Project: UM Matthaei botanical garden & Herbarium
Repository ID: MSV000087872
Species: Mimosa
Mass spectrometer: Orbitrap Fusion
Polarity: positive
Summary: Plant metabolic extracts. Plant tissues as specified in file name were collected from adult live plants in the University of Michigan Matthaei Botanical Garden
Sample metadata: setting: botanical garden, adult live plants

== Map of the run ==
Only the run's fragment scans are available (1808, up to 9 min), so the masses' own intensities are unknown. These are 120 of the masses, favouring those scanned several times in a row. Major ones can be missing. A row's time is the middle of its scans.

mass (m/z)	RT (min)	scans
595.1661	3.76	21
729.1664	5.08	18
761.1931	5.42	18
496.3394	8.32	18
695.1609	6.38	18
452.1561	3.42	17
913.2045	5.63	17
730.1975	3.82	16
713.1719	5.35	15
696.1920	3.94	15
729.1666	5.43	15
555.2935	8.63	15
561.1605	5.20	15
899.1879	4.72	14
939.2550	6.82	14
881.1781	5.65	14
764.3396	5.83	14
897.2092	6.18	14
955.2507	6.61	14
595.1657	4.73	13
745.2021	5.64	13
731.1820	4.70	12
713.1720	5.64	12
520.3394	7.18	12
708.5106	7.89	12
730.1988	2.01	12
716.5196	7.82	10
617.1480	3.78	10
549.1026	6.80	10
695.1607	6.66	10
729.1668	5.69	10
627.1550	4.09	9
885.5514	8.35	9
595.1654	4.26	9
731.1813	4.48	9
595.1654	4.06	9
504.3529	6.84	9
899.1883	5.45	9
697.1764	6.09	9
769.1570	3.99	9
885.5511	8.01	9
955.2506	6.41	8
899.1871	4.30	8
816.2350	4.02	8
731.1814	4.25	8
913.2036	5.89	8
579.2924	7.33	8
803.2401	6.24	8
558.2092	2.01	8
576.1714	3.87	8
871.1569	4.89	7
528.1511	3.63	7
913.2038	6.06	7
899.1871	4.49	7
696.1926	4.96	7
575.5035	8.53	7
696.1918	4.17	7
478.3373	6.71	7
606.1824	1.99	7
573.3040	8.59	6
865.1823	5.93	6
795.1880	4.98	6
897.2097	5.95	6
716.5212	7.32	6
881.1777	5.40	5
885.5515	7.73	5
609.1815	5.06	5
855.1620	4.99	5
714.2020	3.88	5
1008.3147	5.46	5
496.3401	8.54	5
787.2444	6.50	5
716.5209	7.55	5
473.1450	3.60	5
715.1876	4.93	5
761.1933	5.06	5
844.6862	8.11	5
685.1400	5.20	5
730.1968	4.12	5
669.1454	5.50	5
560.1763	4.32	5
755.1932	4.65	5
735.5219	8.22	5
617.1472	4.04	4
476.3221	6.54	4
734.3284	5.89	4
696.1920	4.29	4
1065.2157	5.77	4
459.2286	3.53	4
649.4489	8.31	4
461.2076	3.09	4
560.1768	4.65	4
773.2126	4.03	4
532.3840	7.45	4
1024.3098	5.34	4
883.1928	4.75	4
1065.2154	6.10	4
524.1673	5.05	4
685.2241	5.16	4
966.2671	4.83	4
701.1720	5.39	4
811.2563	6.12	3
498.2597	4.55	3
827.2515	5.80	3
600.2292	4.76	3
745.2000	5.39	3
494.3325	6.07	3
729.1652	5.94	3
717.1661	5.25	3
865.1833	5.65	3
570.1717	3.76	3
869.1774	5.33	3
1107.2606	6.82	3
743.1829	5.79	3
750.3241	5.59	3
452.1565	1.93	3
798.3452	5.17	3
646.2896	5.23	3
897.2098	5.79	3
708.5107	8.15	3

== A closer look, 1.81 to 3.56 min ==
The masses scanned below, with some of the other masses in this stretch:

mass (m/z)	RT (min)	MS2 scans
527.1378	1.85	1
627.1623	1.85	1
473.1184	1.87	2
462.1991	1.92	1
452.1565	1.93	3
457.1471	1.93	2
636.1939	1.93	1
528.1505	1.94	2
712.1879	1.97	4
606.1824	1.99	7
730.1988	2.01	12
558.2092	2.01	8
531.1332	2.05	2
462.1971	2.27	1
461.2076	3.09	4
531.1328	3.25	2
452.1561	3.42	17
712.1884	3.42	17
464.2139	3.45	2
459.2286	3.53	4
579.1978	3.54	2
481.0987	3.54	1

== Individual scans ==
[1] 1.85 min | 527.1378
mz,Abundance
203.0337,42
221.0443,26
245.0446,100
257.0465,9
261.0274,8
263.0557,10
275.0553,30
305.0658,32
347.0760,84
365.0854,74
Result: Losses from the precursor: C6H10O5 to 365.0854, C6H12O6 to 347.0760, C12H20O10 to 203.0337. Tentative formulas, best first: C17H28N4O13P+, score 0.15. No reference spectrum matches.

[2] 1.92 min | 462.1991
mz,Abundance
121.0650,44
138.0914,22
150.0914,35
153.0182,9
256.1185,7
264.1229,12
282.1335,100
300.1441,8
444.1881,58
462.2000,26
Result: Small ions: 121.0650 C8H9O+. Formula: undetermined. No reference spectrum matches.

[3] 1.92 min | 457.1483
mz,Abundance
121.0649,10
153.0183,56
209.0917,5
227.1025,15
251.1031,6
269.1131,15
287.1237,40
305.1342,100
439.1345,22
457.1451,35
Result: Tentative formulas, best first: C16H29N2O11S+, score 0.17; C18H26N4O8P+, score 0.09. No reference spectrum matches.

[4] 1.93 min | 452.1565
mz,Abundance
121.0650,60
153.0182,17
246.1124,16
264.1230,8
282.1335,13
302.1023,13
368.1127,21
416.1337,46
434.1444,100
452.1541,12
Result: Likely formula C21H25NO10 ([M+H]+, ion C21H26NO10+). This scan alone may not settle the call. Confidence 0.83.
Ranked candidates for C21H25NO10 [M+H]+:
0.11 Cc1ncc(COC2OC(COC(=O)c3ccc(O)cc3)C(O)C(O)C2O)c(CO)c1O (in silico)
0.89 none of these
Peaks:
121.0650 C8H9O+
246.1124 C14H16NO3+
264.1230 C14H18NO4+
282.1335 C14H20NO5+
302.1023 C16H16NO5+
368.1127 C20H18NO6+
416.1337 C21H22NO8+ (loss of 2 H2O)
434.1444 C21H24NO9+ (loss of H2O)
452.1541 C21H26NO10+ precursor

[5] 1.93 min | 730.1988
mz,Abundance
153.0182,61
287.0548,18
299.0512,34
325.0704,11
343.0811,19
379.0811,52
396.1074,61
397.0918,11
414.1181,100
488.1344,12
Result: Tentative composition C34H36NO17+. Confidence 0.82.
Peaks:
287.0548 C15H11O6+
325.0704 C18H13O6+
343.0811 C18H15O7+
379.0811 C21H15O7+
396.1074 C18H20O10+•
397.0918 C21H17O8+
414.1181 C21H20NO8+
488.1344 C27H22NO8+

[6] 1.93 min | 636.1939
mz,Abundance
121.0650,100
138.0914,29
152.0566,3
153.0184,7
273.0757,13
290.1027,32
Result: Small ions: 121.0650 C8H9O+. Tentative formulas, best first: C29H34NO15+, score 0.30; C33H31N3NaO9+, score 0.15. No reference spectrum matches.

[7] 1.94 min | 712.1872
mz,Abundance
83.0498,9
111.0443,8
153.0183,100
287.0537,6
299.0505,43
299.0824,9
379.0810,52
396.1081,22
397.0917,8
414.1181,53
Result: Tentative composition C34H34NO16+. This ion alone may not settle the call. Confidence 0.79.
Peaks:
83.0498 C5H7O+
111.0443 C6H7O2+
379.0810 C21H15O7+
396.1081 C21H18NO7+
397.0917 C21H17O8+
414.1181 C21H20NO8+

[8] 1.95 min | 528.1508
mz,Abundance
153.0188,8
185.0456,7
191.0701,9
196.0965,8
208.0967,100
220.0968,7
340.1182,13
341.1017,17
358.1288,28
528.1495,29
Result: Likely formula C26H25NO11 ([M+H]+, ion C26H26NO11+). Confidence 0.99. Class: Flavonoids.
Ranked candidates for C26H25NO11 [M+H]+:
0.15 O=C(OC1Cc2c(O)cc(O)c(C3CCCN3)c2OC1c1cc(O)c(O)c(O)c1)c1cc(O)c(O)c(O)c1 (in silico)
0.85 none of these
Peaks:
185.0456 C8H9O5+
191.0701 C11H11O3+
208.0967 C11H14NO3+
220.0968 C12H14NO3+
340.1182 C19H18NO5+
341.1017 C19H17O6+
358.1288 C19H20NO6+
528.1495 C26H26NO11+ precursor

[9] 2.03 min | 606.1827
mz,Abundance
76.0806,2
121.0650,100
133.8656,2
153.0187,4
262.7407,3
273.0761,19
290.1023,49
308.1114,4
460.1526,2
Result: Small ions: 121.0650 C8H9O+. Tentative formulas, best first: C28H32NO14+, score 0.42. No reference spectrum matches.

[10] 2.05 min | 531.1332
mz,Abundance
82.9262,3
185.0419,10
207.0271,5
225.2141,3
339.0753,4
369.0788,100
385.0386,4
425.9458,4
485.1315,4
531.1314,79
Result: Likely formula C20H28O15 ([M+Na]+, ion C20H28NaO15+).

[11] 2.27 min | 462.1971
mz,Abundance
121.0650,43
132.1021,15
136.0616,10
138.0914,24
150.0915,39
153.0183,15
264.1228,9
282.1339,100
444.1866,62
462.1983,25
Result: Tentative composition C20H32NO11+. The call may need more than this one scan. Confidence 0.58.
Peaks:
121.0650 C8H9O+
150.0915 C9H12NO+
282.1339 C14H20NO5+
444.1866 C20H30NO10+ (loss of H2O)
462.1983 C20H32NO11+ precursor

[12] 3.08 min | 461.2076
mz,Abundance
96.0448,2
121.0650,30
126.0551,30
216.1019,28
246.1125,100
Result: Tentative composition C27H29N2O5+. Confidence 0.64.
Peaks:
121.0650 C8H9O+
126.0551 C6H8NO2+
216.1019 C13H14NO2+
246.1125 C14H16NO3+

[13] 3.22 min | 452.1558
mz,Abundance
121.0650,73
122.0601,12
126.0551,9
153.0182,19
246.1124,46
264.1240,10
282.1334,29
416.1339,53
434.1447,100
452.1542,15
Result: Best formula C21H25NO10 as [M+H]+; not identified further.
Peaks:
121.0650 C8H9O+
122.0601 C7H8NO+
126.0551 C6H8NO2+
246.1124 C14H16NO3+
264.1240 C14H18NO4+
282.1334 C14H20NO5+
416.1339 C21H22NO8+ (loss of 2 H2O)
434.1447 C21H24NO9+ (loss of H2O)
452.1542 C21H26NO10+ precursor

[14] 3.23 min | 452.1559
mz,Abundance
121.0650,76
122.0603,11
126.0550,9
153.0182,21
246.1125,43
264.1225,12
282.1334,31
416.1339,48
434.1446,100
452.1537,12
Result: Ion C21H26NO10+; neutral C21H25NO10, RDBE 10; structure open.
Peaks:
121.0650 C8H9O+
122.0603 C7H8NO+
126.0550 C6H8NO2+
246.1125 C14H16NO3+
282.1334 C14H20NO5+
416.1339 C21H22NO8+ (loss of 2 H2O)
434.1446 C21H24NO9+ (loss of H2O)
452.1537 C21H26NO10+ precursor

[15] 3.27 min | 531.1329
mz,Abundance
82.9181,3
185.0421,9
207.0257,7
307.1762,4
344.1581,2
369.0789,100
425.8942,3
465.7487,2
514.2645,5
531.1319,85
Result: Tentative composition C20H28NaO15+. This scan alone may not settle the call.

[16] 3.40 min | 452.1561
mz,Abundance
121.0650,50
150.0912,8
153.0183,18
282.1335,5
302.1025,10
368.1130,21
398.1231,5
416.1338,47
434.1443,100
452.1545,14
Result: Tentative composition C21H26NO10+. This scan alone may not settle the call. Confidence 0.77.
Peaks:
121.0650 C8H9O+
150.0912 C9H12NO+
282.1335 C14H20NO5+
302.1025 C16H16NO5+
368.1130 C20H18NO6+
416.1338 C21H22NO8+ (loss of 2 H2O)
434.1443 C21H24NO9+ (loss of H2O)
452.1545 C21H26NO10+ precursor

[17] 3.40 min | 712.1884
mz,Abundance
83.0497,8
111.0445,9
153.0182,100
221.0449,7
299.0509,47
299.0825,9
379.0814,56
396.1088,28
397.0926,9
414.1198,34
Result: Small ions: 111.0445 C6H7O2+, 83.0497 C5H7O+. Formula: undetermined. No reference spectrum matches.

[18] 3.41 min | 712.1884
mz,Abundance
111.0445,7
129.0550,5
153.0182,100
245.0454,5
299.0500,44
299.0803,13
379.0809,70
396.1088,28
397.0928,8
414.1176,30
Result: Small ions: 111.0445 C6H7O2+. Tentative formulas, best first: C34H34NO16+, score 0.30. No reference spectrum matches.

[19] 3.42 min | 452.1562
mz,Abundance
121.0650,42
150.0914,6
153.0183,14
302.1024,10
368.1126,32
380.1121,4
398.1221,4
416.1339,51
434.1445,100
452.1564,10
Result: Tentative composition C21H26NO10+. This scan alone may not settle the call. Confidence 0.86.
Peaks:
121.0650 C8H9O+
150.0914 C9H12NO+
302.1024 C16H16NO5+
368.1126 C20H18NO6+
416.1339 C21H22NO8+ (loss of 2 H2O)
434.1445 C21H24NO9+ (loss of H2O)
452.1564 C21H26NO10+ precursor

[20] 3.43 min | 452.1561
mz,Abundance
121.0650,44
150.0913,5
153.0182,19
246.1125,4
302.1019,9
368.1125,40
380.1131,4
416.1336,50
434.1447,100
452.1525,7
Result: Composition C21H26NO10+; not identified further. This scan alone may not settle the call. Confidence 0.90.
Peaks:
121.0650 C8H9O+
150.0913 C9H12NO+
246.1125 C14H16NO3+
368.1125 C20H18NO6+
380.1131 C21H18NO6+
416.1336 C21H22NO8+ (loss of 2 H2O)
434.1447 C21H24NO9+ (loss of H2O)
452.1525 C21H26NO10+ precursor

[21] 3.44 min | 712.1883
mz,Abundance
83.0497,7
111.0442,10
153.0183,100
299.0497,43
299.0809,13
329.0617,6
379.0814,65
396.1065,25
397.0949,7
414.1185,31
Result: Small ions: 83.0497 C5H7O+. Tentative formulas, best first: C34H34NO16+, score 0.38. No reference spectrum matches.

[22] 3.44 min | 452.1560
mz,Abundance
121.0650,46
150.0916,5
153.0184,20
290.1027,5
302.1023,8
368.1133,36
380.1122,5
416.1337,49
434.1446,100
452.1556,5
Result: Composition C21H26NO10+; not identified further. This scan alone may not settle the call. Confidence 0.93.
Peaks:
121.0650 C8H9O+
150.0916 C9H12NO+
290.1027 C15H16NO5+
302.1023 C16H16NO5+
368.1133 C20H18NO6+
416.1337 C21H22NO8+ (loss of 2 H2O)
434.1446 C21H24NO9+ (loss of H2O)
452.1556 C21H26NO10+ precursor

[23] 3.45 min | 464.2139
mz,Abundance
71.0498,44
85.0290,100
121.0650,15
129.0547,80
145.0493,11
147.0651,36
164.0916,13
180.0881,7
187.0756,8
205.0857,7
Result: Likely formula C20H30O11 ([M+NH4]+, ion C20H34NO11+). Confidence 1.00.
Ranked candidates for C20H30O11 [M+NH4]+:
0.08 crosatoside B, CC1OC(OC2C(OCCc3ccc(O)cc3)OC(CO)C(O)C2O)C(O)C(O)C1O
0.07 CC1OC(OCC2OC(Oc3ccc(CCO)cc3)C(O)C(O)C2O)C(O)C(O)C1O
0.05 CC1OC(OCC2OC(OCCc3ccc(O)cc3)C(O)C(O)C2O)C(O)C(O)C1O
0.80 none of these
Peaks:
71.0498 C4H7O+
85.0290 C4H5O2+
121.0650 C8H9O+
129.0547 C6H9O3+
145.0493 C6H9O4+
147.0651 C6H11O4+
164.0916 C6H14NO4+
180.0881 C6H14NO5+
187.0756 C12H11O2+
205.0857 C12H13O3+

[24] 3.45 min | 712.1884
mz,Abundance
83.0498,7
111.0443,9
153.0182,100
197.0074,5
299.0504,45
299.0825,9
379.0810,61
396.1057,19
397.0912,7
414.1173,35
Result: Small ions: 111.0443 C6H7O2+, 83.0498 C5H7O+. Formula: undetermined. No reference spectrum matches.

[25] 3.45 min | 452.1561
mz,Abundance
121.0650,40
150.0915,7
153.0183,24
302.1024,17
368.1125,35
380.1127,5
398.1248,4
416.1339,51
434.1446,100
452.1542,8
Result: Composition C21H26NO10+; not identified further. This scan alone may not settle the call. Confidence 0.90.
Peaks:
121.0650 C8H9O+
150.0915 C9H12NO+
302.1024 C16H16NO5+
368.1125 C17H20O9+•
380.1127 C21H18NO6+
398.1248 C21H20NO7+ (loss of 3 H2O)
416.1339 C21H22NO8+ (loss of 2 H2O)
434.1446 C21H24NO9+ (loss of H2O)
452.1542 C21H26NO10+ precursor

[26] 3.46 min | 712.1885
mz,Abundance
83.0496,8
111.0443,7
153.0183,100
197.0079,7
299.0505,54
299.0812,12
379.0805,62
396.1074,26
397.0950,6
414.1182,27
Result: Small ions: 111.0443 C6H7O2+, 83.0496 C5H7O+. Tentative formulas, best first: C38H31N3NaO10+, score 0.11. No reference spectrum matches.

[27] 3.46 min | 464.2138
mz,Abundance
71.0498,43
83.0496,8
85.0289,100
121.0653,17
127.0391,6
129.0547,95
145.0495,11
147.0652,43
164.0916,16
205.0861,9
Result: Likely formula C20H30O11 ([M+NH4]+, ion C20H34NO11+). Confidence 0.99. Class: Organooxygen compounds.
Ranked candidates for C20H30O11 [M+NH4]+:
0.08 crosatoside B, CC1OC(OC2C(OCCc3ccc(O)cc3)OC(CO)C(O)C2O)C(O)C(O)C1O
0.07 CC1OC(OCC2OC(Oc3ccc(CCO)cc3)C(O)C(O)C2O)C(O)C(O)C1O
0.05 CC1OC(OCC2OC(OCCc3ccc(O)cc3)C(O)C(O)C2O)C(O)C(O)C1O
0.80 none of these
Peaks:
71.0498 C4H7O+
83.0496 C5H7O+
85.0289 C4H5O2+
121.0653 C8H9O+
127.0391 C6H7O3+
129.0547 C6H9O3+
145.0495 C6H9O4+
147.0652 C6H11O4+
164.0916 C6H14NO4+
205.0861 C12H13O3+

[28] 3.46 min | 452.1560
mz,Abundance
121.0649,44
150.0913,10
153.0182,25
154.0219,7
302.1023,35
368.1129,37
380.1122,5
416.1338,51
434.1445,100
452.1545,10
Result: Composition C21H26NO10+; not identified further. This scan alone may not settle the call. Confidence 0.90.
Peaks:
121.0649 C8H9O+
150.0913 C9H12NO+
302.1023 C16H16NO5+
368.1129 C20H18NO6+
416.1338 C21H22NO8+ (loss of 2 H2O)
434.1445 C21H24NO9+ (loss of H2O)
452.1545 C21H26NO10+ precursor

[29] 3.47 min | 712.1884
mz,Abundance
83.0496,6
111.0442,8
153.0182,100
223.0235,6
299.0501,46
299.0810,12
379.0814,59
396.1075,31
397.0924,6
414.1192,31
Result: Small ions: 111.0442 C6H7O2+, 83.0496 C5H7O+. Formula: undetermined. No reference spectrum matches.

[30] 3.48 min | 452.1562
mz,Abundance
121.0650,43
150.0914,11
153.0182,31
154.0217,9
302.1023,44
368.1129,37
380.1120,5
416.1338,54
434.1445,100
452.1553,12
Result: Composition C21H26NO10+; not identified further. This scan alone may not settle the call. Confidence 0.90.
Peaks:
121.0650 C8H9O+
150.0914 C9H12NO+
302.1023 C16H16NO5+
368.1129 C20H18NO6+
416.1338 C21H22NO8+ (loss of 2 H2O)
434.1445 C21H24NO9+ (loss of H2O)
452.1553 C21H26NO10+ precursor

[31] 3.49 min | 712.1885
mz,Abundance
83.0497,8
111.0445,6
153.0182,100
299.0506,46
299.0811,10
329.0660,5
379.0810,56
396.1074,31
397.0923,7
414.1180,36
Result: Small ions: 111.0445 C6H7O2+, 83.0497 C5H7O+. Tentative formulas, best first: C34H34NO16+, score 0.18. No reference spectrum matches.

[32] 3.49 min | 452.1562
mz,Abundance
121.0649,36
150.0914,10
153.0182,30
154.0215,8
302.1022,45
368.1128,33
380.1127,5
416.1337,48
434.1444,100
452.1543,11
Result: Tentative composition C21H26NO10+. This scan alone may not settle the call. Confidence 0.87.
Peaks:
121.0649 C8H9O+
150.0914 C9H12NO+
302.1022 C16H16NO5+
368.1128 C20H18NO6+
380.1127 C21H18NO6+
416.1337 C21H22NO8+ (loss of 2 H2O)
434.1444 C21H24NO9+ (loss of H2O)
452.1543 C21H26NO10+ precursor

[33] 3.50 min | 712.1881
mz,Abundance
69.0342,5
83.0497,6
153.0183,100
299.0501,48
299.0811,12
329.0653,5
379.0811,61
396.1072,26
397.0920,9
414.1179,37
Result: Small ions: 83.0497 C5H7O+. Tentative formulas, best first: C34H34NO16+, score 0.37. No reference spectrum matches.

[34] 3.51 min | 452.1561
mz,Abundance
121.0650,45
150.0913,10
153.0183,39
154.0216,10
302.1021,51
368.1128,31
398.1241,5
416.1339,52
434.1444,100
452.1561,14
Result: Tentative composition C21H26NO10+. This scan alone may not settle the call. Confidence 0.84.
Peaks:
121.0650 C8H9O+
150.0913 C9H12NO+
302.1021 C16H16NO5+
368.1128 C20H18NO6+
398.1241 C21H20NO7+ (loss of 3 H2O)
416.1339 C21H22NO8+ (loss of 2 H2O)
434.1444 C21H24NO9+ (loss of H2O)
452.1561 C21H26NO10+ precursor

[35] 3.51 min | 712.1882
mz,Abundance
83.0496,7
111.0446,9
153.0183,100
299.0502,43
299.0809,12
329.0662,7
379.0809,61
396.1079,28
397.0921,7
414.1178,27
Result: Small ions: 111.0446 C6H7O2+, 83.0496 C5H7O+. Tentative formulas, best first: C34H34NO16+, score 0.29. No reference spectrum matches.

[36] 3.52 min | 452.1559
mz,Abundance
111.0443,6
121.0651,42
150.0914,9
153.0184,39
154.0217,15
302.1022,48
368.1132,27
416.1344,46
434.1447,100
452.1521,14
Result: Tentative composition C21H26NO10+. This scan alone may not settle the call. Confidence 0.85.
Peaks:
111.0443 C6H7O2+
121.0651 C8H9O+
150.0914 C9H12NO+
302.1022 C16H16NO5+
368.1132 C20H18NO6+
416.1344 C21H22NO8+ (loss of 2 H2O)
434.1447 C21H24NO9+ (loss of H2O)
452.1521 C21H26NO10+ precursor

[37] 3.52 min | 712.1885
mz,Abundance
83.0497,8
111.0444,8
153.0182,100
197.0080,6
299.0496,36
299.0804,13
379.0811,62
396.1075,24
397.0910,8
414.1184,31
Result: Small ions: 111.0444 C6H7O2+, 83.0497 C5H7O+. Formula: undetermined. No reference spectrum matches.

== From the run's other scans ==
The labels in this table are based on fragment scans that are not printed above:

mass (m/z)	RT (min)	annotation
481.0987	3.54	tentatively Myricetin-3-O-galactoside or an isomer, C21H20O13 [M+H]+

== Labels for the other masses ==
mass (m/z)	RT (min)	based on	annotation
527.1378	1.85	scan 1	unknown
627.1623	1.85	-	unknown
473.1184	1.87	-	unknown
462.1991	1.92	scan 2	unknown
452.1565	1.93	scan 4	probably C21H25NO10 [M+H]+
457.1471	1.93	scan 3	unknown
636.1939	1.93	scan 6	unknown
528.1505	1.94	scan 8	probably C26H25NO11 [M+H]+
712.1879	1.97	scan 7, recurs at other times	tentatively C34H34NO16+ (perhaps background, or a peak's tail)
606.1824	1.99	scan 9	unknown
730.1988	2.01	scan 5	tentatively C34H36NO17+
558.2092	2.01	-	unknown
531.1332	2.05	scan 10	probably C20H28O15 [M+Na]+
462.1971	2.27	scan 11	tentatively C20H32NO11+
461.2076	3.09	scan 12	tentatively C27H29N2O5+
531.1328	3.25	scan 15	tentatively C20H28NaO15+
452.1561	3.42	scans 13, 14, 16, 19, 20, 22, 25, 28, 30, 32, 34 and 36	probably C21H25NO10 [M+H]+
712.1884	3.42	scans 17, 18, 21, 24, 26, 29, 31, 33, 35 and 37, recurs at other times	unknown (perhaps background, or a peak's tail)
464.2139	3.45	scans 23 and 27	probably C20H30O11 [M+NH4]+
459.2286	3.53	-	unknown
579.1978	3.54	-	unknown